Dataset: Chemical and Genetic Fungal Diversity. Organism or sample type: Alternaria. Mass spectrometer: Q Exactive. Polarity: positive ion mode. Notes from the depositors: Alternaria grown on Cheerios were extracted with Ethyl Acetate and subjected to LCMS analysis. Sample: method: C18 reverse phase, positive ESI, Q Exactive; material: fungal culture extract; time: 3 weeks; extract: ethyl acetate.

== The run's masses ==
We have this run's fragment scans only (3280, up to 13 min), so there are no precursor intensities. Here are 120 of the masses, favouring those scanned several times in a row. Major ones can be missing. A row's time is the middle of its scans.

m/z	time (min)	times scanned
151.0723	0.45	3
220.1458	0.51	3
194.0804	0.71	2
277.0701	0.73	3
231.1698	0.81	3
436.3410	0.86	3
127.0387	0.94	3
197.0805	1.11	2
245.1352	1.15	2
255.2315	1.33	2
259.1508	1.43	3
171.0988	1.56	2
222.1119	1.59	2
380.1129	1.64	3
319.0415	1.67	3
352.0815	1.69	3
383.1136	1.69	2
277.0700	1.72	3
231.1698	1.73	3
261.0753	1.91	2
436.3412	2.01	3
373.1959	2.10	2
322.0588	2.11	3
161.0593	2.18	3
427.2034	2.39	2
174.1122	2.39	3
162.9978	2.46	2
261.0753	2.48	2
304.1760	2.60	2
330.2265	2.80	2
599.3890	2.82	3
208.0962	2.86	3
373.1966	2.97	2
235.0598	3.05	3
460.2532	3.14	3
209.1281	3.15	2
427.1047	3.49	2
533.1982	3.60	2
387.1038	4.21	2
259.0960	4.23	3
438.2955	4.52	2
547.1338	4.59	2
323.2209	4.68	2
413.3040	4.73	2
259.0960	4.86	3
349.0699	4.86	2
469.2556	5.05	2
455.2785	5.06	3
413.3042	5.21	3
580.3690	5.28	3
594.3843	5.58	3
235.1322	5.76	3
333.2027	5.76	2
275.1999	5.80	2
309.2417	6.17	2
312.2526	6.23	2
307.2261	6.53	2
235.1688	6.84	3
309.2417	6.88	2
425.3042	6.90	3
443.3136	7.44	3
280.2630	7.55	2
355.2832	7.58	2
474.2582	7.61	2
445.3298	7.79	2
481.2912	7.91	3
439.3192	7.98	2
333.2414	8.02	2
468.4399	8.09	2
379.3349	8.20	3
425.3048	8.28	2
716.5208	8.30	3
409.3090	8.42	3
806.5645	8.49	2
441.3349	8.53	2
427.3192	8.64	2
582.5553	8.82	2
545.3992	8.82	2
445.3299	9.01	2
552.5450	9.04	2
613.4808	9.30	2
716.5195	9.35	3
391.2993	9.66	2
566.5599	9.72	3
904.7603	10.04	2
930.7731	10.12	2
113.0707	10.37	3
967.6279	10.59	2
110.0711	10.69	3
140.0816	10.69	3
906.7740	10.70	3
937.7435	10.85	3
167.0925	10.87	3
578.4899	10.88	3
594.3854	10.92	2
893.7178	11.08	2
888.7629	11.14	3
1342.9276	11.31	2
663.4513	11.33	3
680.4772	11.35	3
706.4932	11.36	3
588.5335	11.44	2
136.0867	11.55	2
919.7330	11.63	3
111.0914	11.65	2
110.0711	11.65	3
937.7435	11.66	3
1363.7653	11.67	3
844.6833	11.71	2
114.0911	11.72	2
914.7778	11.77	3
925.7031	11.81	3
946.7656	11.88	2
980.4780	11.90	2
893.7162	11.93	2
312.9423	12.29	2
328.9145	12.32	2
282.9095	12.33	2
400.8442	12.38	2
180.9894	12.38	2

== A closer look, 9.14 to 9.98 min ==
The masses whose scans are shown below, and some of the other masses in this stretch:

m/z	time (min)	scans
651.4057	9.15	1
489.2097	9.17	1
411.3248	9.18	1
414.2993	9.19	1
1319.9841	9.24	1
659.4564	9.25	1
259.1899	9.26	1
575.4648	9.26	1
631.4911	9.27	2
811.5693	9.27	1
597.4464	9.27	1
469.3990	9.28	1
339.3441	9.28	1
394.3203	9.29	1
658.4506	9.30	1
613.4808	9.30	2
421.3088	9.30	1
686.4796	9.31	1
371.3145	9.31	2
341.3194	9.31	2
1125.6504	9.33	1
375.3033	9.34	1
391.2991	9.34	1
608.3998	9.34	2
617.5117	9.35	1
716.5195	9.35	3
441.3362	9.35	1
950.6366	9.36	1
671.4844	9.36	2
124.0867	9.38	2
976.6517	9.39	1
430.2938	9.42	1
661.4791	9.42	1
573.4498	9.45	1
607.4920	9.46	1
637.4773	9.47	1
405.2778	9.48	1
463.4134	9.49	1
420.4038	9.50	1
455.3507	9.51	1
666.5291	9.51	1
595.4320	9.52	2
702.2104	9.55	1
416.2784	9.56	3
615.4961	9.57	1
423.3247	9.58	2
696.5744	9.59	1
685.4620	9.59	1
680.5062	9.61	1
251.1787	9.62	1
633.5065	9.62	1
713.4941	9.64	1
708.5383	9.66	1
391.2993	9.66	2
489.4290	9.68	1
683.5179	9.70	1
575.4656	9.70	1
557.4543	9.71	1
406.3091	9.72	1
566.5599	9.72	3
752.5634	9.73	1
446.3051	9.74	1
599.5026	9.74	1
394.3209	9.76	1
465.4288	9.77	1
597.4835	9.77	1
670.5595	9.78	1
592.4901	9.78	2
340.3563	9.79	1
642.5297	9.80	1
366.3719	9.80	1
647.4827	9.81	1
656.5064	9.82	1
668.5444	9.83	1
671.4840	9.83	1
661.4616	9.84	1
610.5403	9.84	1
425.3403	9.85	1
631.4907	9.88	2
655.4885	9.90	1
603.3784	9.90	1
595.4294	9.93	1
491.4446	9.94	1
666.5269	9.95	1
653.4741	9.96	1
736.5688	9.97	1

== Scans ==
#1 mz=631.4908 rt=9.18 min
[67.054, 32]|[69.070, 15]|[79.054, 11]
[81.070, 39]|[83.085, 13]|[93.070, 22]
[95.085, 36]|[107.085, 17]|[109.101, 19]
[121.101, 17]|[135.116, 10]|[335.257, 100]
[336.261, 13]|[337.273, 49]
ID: Best ion formula, uncertain: C39H67O6+.
Assigned peaks:
  337.273 C21H37O3+
  335.257 C21H35O3+
  135.116 C10H15+
  109.101 C8H13+
  107.085 C8H11+
  95.085 C7H11+
  93.070 C7H9+
  83.085 C6H11+
  81.070 C6H9+
  79.054 C6H7+
  69.070 C5H9+
  67.054 C5H7+

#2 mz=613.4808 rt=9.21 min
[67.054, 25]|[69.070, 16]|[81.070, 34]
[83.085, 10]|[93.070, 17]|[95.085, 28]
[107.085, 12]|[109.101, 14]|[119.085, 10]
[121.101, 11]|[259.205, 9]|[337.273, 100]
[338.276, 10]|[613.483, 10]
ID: C39H65O5+; most likely C39H64O5 as [M+H]+. No structure assigned. Confidence 0.91. Class: Glycerolipids.
Assigned peaks:
  613.483 precursor
  337.273 C21H37O3+
  259.205 C18H27O+
  119.085 C9H11+
  109.101 C8H13+
  107.085 C8H11+
  95.085 C7H11+
  93.070 C7H9+
  83.085 C6H11+
  81.070 C6H9+
  69.070 C5H9+
  67.054 C5H7+

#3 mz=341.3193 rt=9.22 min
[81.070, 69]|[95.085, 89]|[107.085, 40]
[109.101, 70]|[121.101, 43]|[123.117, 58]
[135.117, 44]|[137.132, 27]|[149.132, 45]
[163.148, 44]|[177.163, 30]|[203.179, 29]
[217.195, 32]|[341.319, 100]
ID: Composition C25H41+; not identified further. Confidence 1.00.
Assigned peaks:
  341.319 precursor
  217.195 C16H25+
  203.179 C15H23+
  177.163 C13H21+
  163.148 C12H19+
  149.132 C11H17+
  137.132 C10H17+
  135.117 C10H15+
  123.117 C9H15+
  109.101 C8H13+
  107.085 C8H11+
  95.085 C7H11+
  81.070 C6H9+

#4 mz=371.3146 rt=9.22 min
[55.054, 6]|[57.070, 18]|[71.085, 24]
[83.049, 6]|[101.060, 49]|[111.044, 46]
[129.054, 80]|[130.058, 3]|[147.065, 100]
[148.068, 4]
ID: Di(2-ethylhexyl) adipate, C22H42O4, [M+H]+, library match (level 2). SMILES C(OC(=O)CCCCC(=O)OCC(CC)CCCC)C(CC)CCCC Regioisomers cannot be ruled out by MS2.
Assigned peaks:
  147.065 C6H11O4+
  129.054 C6H9O3+
  111.044 C6H7O2+
  101.060 C5H9O2+
  71.085 C5H11+
  57.070 C4H9+ (*CCCC)
  55.054 C4H7+

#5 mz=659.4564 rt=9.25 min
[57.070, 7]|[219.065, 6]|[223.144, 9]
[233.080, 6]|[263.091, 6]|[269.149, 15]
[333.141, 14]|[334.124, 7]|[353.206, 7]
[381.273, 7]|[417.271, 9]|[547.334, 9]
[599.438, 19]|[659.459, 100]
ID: Small ions: 57.070 C4H9+.

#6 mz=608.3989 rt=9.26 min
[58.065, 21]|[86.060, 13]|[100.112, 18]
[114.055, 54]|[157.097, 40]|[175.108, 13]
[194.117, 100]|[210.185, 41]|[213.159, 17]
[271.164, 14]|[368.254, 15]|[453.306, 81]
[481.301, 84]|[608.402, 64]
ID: C31H54N5O7+; most likely C31H53N5O7 as [M+H]+. No structure assigned. Confidence 0.97.
Assigned peaks:
  608.402 precursor
  481.301 C24H41N4O6+
  453.306 C23H41N4O5+
  368.254 C19H34N3O4+
  271.164 C13H23N2O4+
  213.159 C11H21N2O2+
  210.185 C13H24NO+
  194.117 C11H16NO2+
  175.108 C7H15N2O3+
  157.097 C7H13N2O2+
  114.055 C5H8NO2+
  100.112 C6H14N+
  86.060 C4H8NO+
  58.065 C3H8N+
Ranked candidates for C31H53N5O7 [M+H]+:
  CCC(C)C1NC(=O)C2CCCN2C(=O)C(C(C)CC)OC(=O)CCNC(=O)C(C)N(C)C(=O)C(C(C)CC)N(C)C1=O 0.07
  CCC(C)C1N=C(O)C2CCCN2C(=O)C(CC(C)C)OC(=O)CCN=C(O)C(C)N(C)C(=O)C(C(C)CC)N(C)C1=O 0.06
  other 0.87

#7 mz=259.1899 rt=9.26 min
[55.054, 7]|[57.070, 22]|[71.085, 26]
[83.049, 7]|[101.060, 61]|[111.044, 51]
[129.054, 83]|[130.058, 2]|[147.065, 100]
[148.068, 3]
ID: [M+H]+ of C14H26O4; probably Mono(2-ethylhexyl) adipate, CCCCC(CC)COC(=O)CCCCC(=O)O or a near isomer. Confidence 0.83.
Assigned peaks:
  147.065 C6H11O4+
  129.054 C6H9O3+
  111.044 C6H7O2+
  101.060 C5H9O2+
  83.049 C5H7O+
  71.085 C5H11+
  57.070 C4H9+
  55.054 C4H7+
Ranked candidates for C14H26O4 [M+H]+:
  Mono(2-ethylhexyl) adipate, CCCCC(CC)COC(=O)CCCCC(=O)O 0.40
  Diisobutyl adipate, CC(C)COC(=O)CCCCC(=O)OCC(C)C 0.04
  other 0.56

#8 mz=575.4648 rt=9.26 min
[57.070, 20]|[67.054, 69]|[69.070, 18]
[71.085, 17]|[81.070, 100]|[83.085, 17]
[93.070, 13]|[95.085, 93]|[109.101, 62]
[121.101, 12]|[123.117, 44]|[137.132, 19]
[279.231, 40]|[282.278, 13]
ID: Best ion formula, uncertain: C36H63O5+.
Assigned peaks:
  279.231 C18H31O2+
  137.132 C10H17+
  123.117 C9H15+
  109.101 C8H13+
  95.085 C7H11+
  93.070 C7H9+
  83.085 C6H11+
  81.070 C6H9+
  71.085 C5H11+
  69.070 C5H9+
  67.054 C5H7+
  57.070 C4H9+

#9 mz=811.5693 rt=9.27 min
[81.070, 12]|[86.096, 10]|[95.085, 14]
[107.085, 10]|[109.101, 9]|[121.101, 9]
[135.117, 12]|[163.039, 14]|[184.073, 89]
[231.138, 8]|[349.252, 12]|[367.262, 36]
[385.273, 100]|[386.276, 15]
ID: Small ions: 135.117 C10H15+, 109.101 C8H13+, 107.085 C8H11+, 95.085 C7H11+, 86.096 C5H12N+, 81.070 C6H9+.

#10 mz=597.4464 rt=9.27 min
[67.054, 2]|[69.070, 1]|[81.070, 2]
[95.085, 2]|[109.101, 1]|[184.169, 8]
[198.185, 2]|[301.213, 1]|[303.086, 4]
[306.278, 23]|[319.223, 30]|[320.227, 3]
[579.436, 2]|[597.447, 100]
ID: Best ion formula, uncertain: C36H62NaO5+.

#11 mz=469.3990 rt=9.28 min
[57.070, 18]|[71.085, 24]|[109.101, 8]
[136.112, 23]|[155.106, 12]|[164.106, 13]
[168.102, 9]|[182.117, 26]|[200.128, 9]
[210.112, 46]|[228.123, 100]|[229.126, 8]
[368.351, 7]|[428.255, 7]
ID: Formula candidates: C27H53N2O4+, score 0.80. Top candidate: [M+H]+ of C27H52N2O4. Under C27H53N2O4+: assigned ions: 368.351 C23H46NO2+, 228.123 C11H18NO4+, 210.112 C11H16NO3+, 200.128 C10H18NO3+, 182.117 C10H16NO2+, 168.102 C9H14NO2+, 164.106 C10H14NO+, 155.106 C9H15O2+, 136.112 C9H14N+, 109.101 C8H13+, 71.085 C5H11+, 57.070 C4H9+.

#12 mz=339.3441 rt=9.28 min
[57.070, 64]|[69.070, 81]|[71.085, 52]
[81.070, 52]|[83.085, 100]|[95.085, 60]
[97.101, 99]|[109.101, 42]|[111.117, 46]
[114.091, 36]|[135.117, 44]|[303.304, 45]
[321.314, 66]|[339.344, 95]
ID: C22H44NO+; most likely C22H43NO as [M+H]+. No structure assigned. The selected precursor is its M+1 isotope peak. Confidence 0.89.

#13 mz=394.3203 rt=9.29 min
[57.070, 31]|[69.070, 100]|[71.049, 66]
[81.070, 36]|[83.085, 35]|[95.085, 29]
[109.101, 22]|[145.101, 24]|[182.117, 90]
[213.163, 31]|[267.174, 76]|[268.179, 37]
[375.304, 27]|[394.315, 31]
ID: Small ions: 145.101 C11H13+, 109.101 C8H13+, 95.085 C7H11+, 83.085 C6H11+, 81.070 C6H9+, 71.049 C4H7O+, 69.070 C5H9+, 57.070 C4H9+.

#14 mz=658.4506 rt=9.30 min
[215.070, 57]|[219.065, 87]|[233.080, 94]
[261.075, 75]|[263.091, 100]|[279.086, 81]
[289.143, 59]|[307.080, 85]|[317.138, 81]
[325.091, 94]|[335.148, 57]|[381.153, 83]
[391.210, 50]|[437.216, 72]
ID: Best ion formula, uncertain: C35H64NO10+. Confidence 0.67.
Assigned peaks:
  335.148 C18H23O6+
  325.091 C15H17O8+
  317.138 C18H21O5+
  307.080 C15H15O7+
  289.143 C17H21O4+
  279.086 C14H15O6+
  263.091 C14H15O5+
  261.075 C14H13O5+
  233.080 C13H13O4+
  219.065 C12H11O4+
  215.070 C13H11O3+

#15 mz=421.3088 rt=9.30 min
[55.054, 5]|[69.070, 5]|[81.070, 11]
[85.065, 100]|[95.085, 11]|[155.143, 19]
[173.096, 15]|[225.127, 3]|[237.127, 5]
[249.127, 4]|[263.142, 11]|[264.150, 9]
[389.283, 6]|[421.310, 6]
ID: Best ion formula, uncertain: C29H41O2+. Confidence 0.56.
Assigned peaks:
  421.310 precursor
  389.283 C28H37O+ loss of CH4O
  263.142 C19H19O+
  237.127 C17H17O+
  173.096 C12H13O+
  155.143 C10H19O+
  95.085 C7H11+
  85.065 C5H9O+
  81.070 C6H9+
  69.070 C5H9+
  55.054 C4H7+

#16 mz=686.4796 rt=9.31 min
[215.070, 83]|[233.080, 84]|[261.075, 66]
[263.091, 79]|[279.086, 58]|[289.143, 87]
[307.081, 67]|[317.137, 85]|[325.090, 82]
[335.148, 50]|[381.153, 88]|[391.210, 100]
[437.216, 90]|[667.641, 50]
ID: No annotation.

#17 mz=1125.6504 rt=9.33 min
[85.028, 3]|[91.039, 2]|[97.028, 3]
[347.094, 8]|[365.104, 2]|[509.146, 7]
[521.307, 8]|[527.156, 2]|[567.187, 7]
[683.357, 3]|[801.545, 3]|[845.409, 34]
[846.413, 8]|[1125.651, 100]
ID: Small ions: 97.028 C5H5O2+, 91.039 C3H7O3+, 85.028 C4H5O2+.

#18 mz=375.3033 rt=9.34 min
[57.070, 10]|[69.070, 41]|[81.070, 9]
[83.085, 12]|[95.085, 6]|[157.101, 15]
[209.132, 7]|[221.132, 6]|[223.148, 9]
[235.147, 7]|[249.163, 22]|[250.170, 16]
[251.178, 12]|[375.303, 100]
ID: Composition C28H39+; not identified further. This ion alone may not settle the call. Confidence 0.92.
Assigned peaks:
  375.303 precursor
  251.178 C19H23+
  250.170 C19H22+•
  249.163 C19H21+
  235.147 C18H19+
  223.148 C17H19+
  221.132 C17H17+
  209.132 C16H17+
  157.101 C12H13+
  95.085 C7H11+
  83.085 C6H11+
  81.070 C6H9+
  69.070 C5H9+
  57.070 C4H9+

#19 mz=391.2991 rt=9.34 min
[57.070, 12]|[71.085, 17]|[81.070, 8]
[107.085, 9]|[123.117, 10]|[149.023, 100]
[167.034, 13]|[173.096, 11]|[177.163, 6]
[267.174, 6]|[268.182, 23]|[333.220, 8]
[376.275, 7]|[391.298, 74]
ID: Best ion formula, uncertain: C28H39O+. This ion alone may not settle the call.

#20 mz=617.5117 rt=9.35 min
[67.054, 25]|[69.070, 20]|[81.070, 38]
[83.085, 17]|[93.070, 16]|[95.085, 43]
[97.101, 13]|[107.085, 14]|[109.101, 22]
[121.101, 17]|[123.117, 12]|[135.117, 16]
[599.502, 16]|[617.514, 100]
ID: Best ion formula, uncertain: C39H69O5+. Confidence 0.70.
Assigned peaks:
  617.514 precursor
  599.502 C39H67O4+ loss of H2O
  135.117 C10H15+
  123.117 C9H15+
  109.101 C8H13+
  107.085 C8H11+
  97.101 C7H13+
  95.085 C7H11+
  93.070 C7H9+
  83.085 C6H11+
  81.070 C6H9+
  69.070 C5H9+
  67.054 C5H7+

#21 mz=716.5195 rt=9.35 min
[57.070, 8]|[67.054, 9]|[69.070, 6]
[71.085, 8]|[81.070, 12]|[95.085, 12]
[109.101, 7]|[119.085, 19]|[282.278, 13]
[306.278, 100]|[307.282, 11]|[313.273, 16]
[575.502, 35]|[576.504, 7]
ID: Level 3: PE 34:2 | C39H74NO8P | [M+H]+.
Assigned peaks:
  575.502 C37H67O4+
  313.273 C19H37O3+
  306.278 C20H36NO+
  282.278 C18H36NO+
  119.085 C9H11+
  109.101 C8H13+
  95.085 C7H11+
  81.070 C6H9+
  71.085 C5H11+
  69.070 C5H9+
  67.054 C5H7+
  57.070 C4H9+

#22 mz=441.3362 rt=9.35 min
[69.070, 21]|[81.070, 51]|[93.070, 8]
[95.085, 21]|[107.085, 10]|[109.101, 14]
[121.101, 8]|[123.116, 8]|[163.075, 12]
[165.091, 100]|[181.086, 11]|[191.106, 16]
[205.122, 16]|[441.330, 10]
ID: Composition C29H45O3+; not identified further. Confidence 1.00. Class: Prenol lipids.
Assigned peaks:
  441.330 precursor
  205.122 C13H17O2+
  191.106 C12H15O2+
  181.086 C10H13O3+
  165.091 C10H13O2+
  163.075 C10H11O2+
  123.116 C9H15+
  109.101 C8H13+
  107.085 C8H11+
  95.085 C7H11+
  93.070 C7H9+
  81.070 C6H9+
  69.070 C5H9+

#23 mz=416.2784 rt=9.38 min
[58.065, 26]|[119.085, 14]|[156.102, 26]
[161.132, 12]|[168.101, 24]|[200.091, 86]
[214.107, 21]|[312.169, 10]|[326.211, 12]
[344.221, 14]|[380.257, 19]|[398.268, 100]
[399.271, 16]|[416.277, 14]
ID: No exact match. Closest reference: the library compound, CCC(C)c1c(O)c(C(=O)C2C3C(C)CC(C)CC3C=CC2C2(C)OC2C)c(O)n1C ([M+H]+ 430.2952), shifted by -14.0157 (-CH2). So [M+H]+ of C25H37NO4. Treat the relationship as a lead only.
Assigned peaks:
  416.277 precursor
  398.268 C25H36NO3+ loss of H2O
  380.257 C25H34NO2+ loss of 2 H2O
  344.221 C21H30NO3+ loss of C4H8O
  326.211 C21H28NO2+ loss of C4H10O2
  214.107 C10H16NO4+
  200.091 C9H14NO4+
  168.101 C9H14NO2+
  161.132 C12H17+
  156.102 C8H14NO2+
  119.085 C9H11+

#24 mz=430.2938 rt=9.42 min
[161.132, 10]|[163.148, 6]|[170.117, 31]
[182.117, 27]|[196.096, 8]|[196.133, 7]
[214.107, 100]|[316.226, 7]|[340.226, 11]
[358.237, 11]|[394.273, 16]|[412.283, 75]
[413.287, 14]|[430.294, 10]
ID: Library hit: O1C(C)C1(C)C1C=CC2CC(C)CC(C)C2C1C(=O)c1c(O)c(C(C)CC)n(C)c1O; C26H39NO4; [M+H]+. No standard was run, so an isomer is possible.
Assigned peaks:
  430.294 precursor
  412.283 C26H38NO3+ loss of H2O
  394.273 C26H36NO2+ loss of 2 H2O
  358.237 C22H32NO3+ (*C1C=CC2CC(C)CC(C)C2C1C(=O)c1c(O)c(C(C)CC)n(C)c1O)
  340.226 C22H30NO2+ loss of C4H10O2
  316.226 C20H30NO2+
  214.107 C10H16NO4+
  196.133 C11H18NO2+
  196.096 C10H14NO3+ (*C(=O)c1c(O)c(C(C)CC)n(C)c1O)
  182.117 C10H16NO2+
  170.117 C9H16NO2+ (*c1c(O)c(C(C)CC)n(C)c1O)
  163.148 C12H19+
  161.132 C12H17+

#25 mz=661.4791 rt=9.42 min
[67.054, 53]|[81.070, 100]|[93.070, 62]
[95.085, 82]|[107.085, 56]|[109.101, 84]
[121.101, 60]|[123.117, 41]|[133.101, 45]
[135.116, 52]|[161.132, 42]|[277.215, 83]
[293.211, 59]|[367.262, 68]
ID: Formula candidates: C43H65O5+, score 0.13. Small ions: 161.132 C12H17+, 135.116 C10H15+, 133.101 C10H13+, 123.117 C9H15+, 109.101 C8H13+, 107.085 C8H11+, 95.085 C7H11+, 93.070 C7H9+, 81.070 C6H9+, 67.054 C5H7+.

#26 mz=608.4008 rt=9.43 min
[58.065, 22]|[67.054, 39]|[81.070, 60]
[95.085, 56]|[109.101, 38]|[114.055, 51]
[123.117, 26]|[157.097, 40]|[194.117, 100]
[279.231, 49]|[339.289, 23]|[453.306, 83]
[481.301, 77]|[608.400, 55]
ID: C31H54N5O7+; most likely C31H53N5O7 as [M+H]+. No structure assigned. Confidence 1.00.
Assigned peaks:
  608.400 precursor
  481.301 C24H41N4O6+
  453.306 C23H41N4O5+
  339.289 C21H39O3+
  279.231 C18H31O2+
  194.117 C11H16NO2+
  157.097 C7H13N2O2+
  123.117 C9H15+
  114.055 C5H8NO2+
  109.101 C8H13+
  95.085 C7H11+
  81.070 C6H9+
  67.054 C5H7+
  58.065 C3H8N+
Ranked candidates for C31H53N5O7 [M+H]+:
  CCC(C)C1NC(=O)C2CCCN2C(=O)C(C(C)CC)OC(=O)CCNC(=O)C(C)N(C)C(=O)C(C(C)CC)N(C)C1=O 0.13
  other 0.87

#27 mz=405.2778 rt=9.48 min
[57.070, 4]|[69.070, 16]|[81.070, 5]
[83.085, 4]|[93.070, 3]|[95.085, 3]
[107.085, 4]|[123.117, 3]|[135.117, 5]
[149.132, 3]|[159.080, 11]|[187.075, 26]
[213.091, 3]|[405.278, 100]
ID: Best ion formula, uncertain: C28H37O2+. Confidence 0.63.
Assigned peaks:
  405.278 precursor
  213.091 C14H13O2+
  187.075 C12H11O2+
  159.080 C11H11O+
  149.132 C11H17+
  135.117 C10H15+
  123.117 C9H15+
  107.085 C8H11+
  95.085 C7H11+
  93.070 C7H9+
  83.085 C6H11+
  81.070 C6H9+
  69.070 C5H9+
  57.070 C4H9+

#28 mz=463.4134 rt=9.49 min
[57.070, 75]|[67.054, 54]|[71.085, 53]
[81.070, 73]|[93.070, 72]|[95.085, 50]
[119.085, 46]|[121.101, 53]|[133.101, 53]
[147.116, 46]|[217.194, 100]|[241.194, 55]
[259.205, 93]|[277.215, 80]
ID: Best ion formula, uncertain: C30H55O3+. Confidence 0.63.
Assigned peaks:
  277.215 C18H29O2+
  241.194 C18H25+
  217.194 C16H25+
  147.116 C11H15+
  133.101 C10H13+
  119.085 C9H11+
  95.085 C7H11+
  93.070 C7H9+
  81.070 C6H9+
  71.085 C5H11+
  67.054 C5H7+
  57.070 C4H9+

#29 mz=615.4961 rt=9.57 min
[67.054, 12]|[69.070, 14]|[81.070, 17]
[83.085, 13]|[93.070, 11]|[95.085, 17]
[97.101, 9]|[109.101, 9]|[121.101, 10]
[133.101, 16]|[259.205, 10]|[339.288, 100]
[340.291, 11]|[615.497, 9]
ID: Composition C39H67O5+; not identified further. Confidence 1.00.
Assigned peaks:
  615.497 precursor
  339.288 C21H39O3+
  259.205 C18H27O+
  133.101 C10H13+
  109.101 C8H13+
  97.101 C7H13+
  95.085 C7H11+
  93.070 C7H9+
  83.085 C6H11+
  81.070 C6H9+
  69.070 C5H9+
  67.054 C5H7+

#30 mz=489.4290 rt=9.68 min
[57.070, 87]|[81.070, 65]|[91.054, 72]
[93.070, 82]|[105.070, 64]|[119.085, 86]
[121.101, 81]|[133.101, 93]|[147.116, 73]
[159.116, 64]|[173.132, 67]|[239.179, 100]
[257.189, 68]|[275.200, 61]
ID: Best ion formula, uncertain: C32H57O3+. Confidence 0.82.
Assigned peaks:
  275.200 C18H27O2+
  257.189 C18H25O+
  239.179 C18H23+
  173.132 C13H17+
  159.116 C12H15+
  147.116 C11H15+
  133.101 C10H13+
  119.085 C9H11+
  105.070 C8H9+
  93.070 C7H9+
  91.054 C7H7+
  81.070 C6H9+
  57.070 C4H9+

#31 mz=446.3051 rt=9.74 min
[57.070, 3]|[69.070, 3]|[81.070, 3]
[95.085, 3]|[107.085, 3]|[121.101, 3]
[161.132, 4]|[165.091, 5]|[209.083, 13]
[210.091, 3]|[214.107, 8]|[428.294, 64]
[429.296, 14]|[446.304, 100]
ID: C30H40NO2+ fits the precursor's mass; [M+H]+ of C30H39NO2. Structure not assigned.
Assigned peaks:
  446.304 precursor
  428.294 C30H38NO+ loss of H2O
  210.091 C14H12NO+
  209.083 C14H11NO+•
  165.091 C10H13O2+
  161.132 C12H17+
  107.085 C8H11+
  95.085 C7H11+
  81.070 C6H9+
  69.070 C5H9+
  57.070 C4H9+

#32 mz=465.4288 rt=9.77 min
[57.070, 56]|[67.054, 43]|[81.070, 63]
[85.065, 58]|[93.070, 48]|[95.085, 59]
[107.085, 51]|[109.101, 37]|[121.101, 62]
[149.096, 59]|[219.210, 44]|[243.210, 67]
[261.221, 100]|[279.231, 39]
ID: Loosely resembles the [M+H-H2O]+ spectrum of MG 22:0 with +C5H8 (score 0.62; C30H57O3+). Formula candidates: C30H57O3+, score 0.96. Under C30H57O3+: assigned product ions: 279.231 C18H31O2+, 243.210 C18H27+, 219.210 C16H27+, 149.096 C10H13O+, 109.101 C8H13+, 107.085 C8H11+, 95.085 C7H11+, 93.070 C7H9+, 85.065 C5H9O+, 81.070 C6H9+, 67.054 C5H7+, 57.070 C4H9+.

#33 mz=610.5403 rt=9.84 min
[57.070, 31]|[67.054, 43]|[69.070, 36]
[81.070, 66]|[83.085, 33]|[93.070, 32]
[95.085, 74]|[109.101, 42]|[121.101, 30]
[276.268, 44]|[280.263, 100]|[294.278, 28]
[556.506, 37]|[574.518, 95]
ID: Likely the lipid Cer 37:2;O4 (C37H71NO5, [M+H]+). Confidence 0.77.
Assigned peaks:
  574.518 C37H68NO3+ loss of 2 H2O
  556.506 C37H66NO2+ loss of 3 H2O
  294.278 C19H36NO+
  280.263 C18H34NO+
  276.268 C19H34N+
  109.101 C8H13+
  95.085 C7H11+
  93.070 C7H9+
  83.085 C6H11+
  81.070 C6H9+
  69.070 C5H9+
  67.054 C5H7+
  57.070 C4H9+

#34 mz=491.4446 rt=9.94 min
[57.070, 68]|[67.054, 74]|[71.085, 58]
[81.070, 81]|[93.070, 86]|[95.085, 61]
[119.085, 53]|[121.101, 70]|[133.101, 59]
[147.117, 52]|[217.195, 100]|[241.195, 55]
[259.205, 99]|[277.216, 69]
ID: C32H59O3+; most likely C32H58O3 as [M+H]+. No structure assigned. Confidence 0.81.
Assigned peaks:
  277.216 C18H29O2+
  259.205 C18H27O+
  241.195 C18H25+
  217.195 C16H25+
  147.117 C11H15+
  133.101 C10H13+
  119.085 C9H11+
  95.085 C7H11+
  93.070 C7H9+
  81.070 C6H9+
  71.085 C5H11+
  67.054 C5H7+
  57.070 C4H9+

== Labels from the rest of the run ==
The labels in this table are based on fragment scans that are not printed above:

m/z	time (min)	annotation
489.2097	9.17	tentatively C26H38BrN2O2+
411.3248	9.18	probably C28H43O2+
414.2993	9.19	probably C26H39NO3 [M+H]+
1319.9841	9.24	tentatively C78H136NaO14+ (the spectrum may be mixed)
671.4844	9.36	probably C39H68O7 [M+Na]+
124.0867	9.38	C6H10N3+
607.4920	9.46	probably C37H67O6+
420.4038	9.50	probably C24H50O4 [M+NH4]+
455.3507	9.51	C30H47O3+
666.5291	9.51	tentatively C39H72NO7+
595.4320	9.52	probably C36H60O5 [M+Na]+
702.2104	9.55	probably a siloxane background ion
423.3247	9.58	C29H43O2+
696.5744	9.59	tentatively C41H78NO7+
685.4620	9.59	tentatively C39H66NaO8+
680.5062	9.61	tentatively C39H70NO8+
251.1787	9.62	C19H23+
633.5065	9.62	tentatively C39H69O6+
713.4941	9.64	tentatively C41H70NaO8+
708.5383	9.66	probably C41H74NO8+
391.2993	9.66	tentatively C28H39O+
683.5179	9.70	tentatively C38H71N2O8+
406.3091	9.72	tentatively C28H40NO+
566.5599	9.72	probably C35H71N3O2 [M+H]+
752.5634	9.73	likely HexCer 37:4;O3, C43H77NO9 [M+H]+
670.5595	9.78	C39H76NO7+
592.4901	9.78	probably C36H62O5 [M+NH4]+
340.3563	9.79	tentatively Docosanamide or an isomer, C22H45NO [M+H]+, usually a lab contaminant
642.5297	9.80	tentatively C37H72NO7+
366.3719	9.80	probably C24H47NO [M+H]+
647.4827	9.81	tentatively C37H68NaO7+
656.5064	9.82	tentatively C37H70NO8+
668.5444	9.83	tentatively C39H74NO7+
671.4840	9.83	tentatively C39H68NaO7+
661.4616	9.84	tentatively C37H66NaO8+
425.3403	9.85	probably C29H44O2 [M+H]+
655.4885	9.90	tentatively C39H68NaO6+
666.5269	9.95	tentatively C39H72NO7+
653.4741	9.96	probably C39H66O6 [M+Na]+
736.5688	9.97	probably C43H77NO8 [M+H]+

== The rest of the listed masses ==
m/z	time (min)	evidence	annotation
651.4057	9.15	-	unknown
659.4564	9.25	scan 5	unknown
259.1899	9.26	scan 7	likely Mono(2-ethylhexyl) adipate or an isomer, C14H26O4 [M+H]+, usually a lab contaminant
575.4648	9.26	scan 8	tentatively C36H63O5+
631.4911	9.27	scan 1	tentatively C39H67O6+
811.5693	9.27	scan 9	unknown
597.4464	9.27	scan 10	tentatively C36H62NaO5+
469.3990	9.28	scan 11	unknown
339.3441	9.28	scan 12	perhaps an isotope peak of C22H44NO+
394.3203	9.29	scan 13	unknown
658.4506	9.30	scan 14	tentatively C35H64NO10+
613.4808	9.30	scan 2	probably C39H64O5 [M+H]+
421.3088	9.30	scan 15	tentatively C29H41O2+
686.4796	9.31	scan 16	unknown
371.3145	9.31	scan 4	putatively Di(2-ethylhexyl) adipate, C22H42O4 [M+H]+, usually a lab contaminant
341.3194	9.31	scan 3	C25H41+
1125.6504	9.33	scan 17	unknown
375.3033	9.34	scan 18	probably C28H39+
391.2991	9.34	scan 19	tentatively C28H39O+
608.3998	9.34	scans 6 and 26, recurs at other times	probably C31H53N5O7 [M+H]+ (perhaps background, or a peak's tail)
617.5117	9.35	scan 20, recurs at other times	tentatively C39H69O5+ (perhaps background, or a peak's tail)
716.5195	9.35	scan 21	PE 34:2, C39H74NO8P [M+H]+
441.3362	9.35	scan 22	C29H45O3+
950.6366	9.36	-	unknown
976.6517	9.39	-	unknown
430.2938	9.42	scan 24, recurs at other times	putatively CCC(C)c1c(O)c(C(=O)C2C3C(C)CC(C)CC3C=CC2C2(C)OC2C)c(O)n1C, C26H39NO4 [M+H]+ (perhaps background, or a peak's tail)
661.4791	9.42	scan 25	unknown
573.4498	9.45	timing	probably [M+H]+ of the molecule that gives 595.4320 (C36H60O5)
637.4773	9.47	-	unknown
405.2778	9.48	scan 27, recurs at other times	tentatively C28H37O2+ (perhaps background, or a peak's tail)
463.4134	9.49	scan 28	tentatively C30H55O3+
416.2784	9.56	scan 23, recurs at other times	probably C25H37NO4 [M+H]+ (perhaps background, or a peak's tail)
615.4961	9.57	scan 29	C39H67O5+
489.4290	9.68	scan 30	tentatively C32H57O3+
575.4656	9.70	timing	probably [M+H]+ of the molecule that gives 592.4901 (C36H62O5)
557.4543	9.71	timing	probably [M+H-H2O]+ of the molecule that gives 592.4901 (C36H62O5)
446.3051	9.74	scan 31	probably C30H39NO2 [M+H]+
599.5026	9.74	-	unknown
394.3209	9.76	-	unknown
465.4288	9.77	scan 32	unknown
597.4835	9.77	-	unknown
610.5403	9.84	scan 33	likely Cer 37:2;O4, C37H71NO5 [M+H]+
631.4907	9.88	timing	probably [M+H]+ of the molecule that gives 653.4741 (C39H66O6)
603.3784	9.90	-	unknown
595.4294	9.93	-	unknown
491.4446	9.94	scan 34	probably C32H58O3 [M+H]+

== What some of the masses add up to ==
- At 9.52 min, 2 masses probably come from one molecule, C36H60O5: 595.4320 [M+Na]+ and 573.4498 [M+H]+.
- At 9.78 min, 3 masses probably come from one molecule, C36H62O5: 592.4901 [M+NH4]+, 575.4656 [M+H]+ and 557.4543 [M+H-H2O]+.
- At 9.96 min, 2 masses probably come from one molecule, C39H66O6: 653.4741 [M+Na]+ and 631.4907 [M+H]+.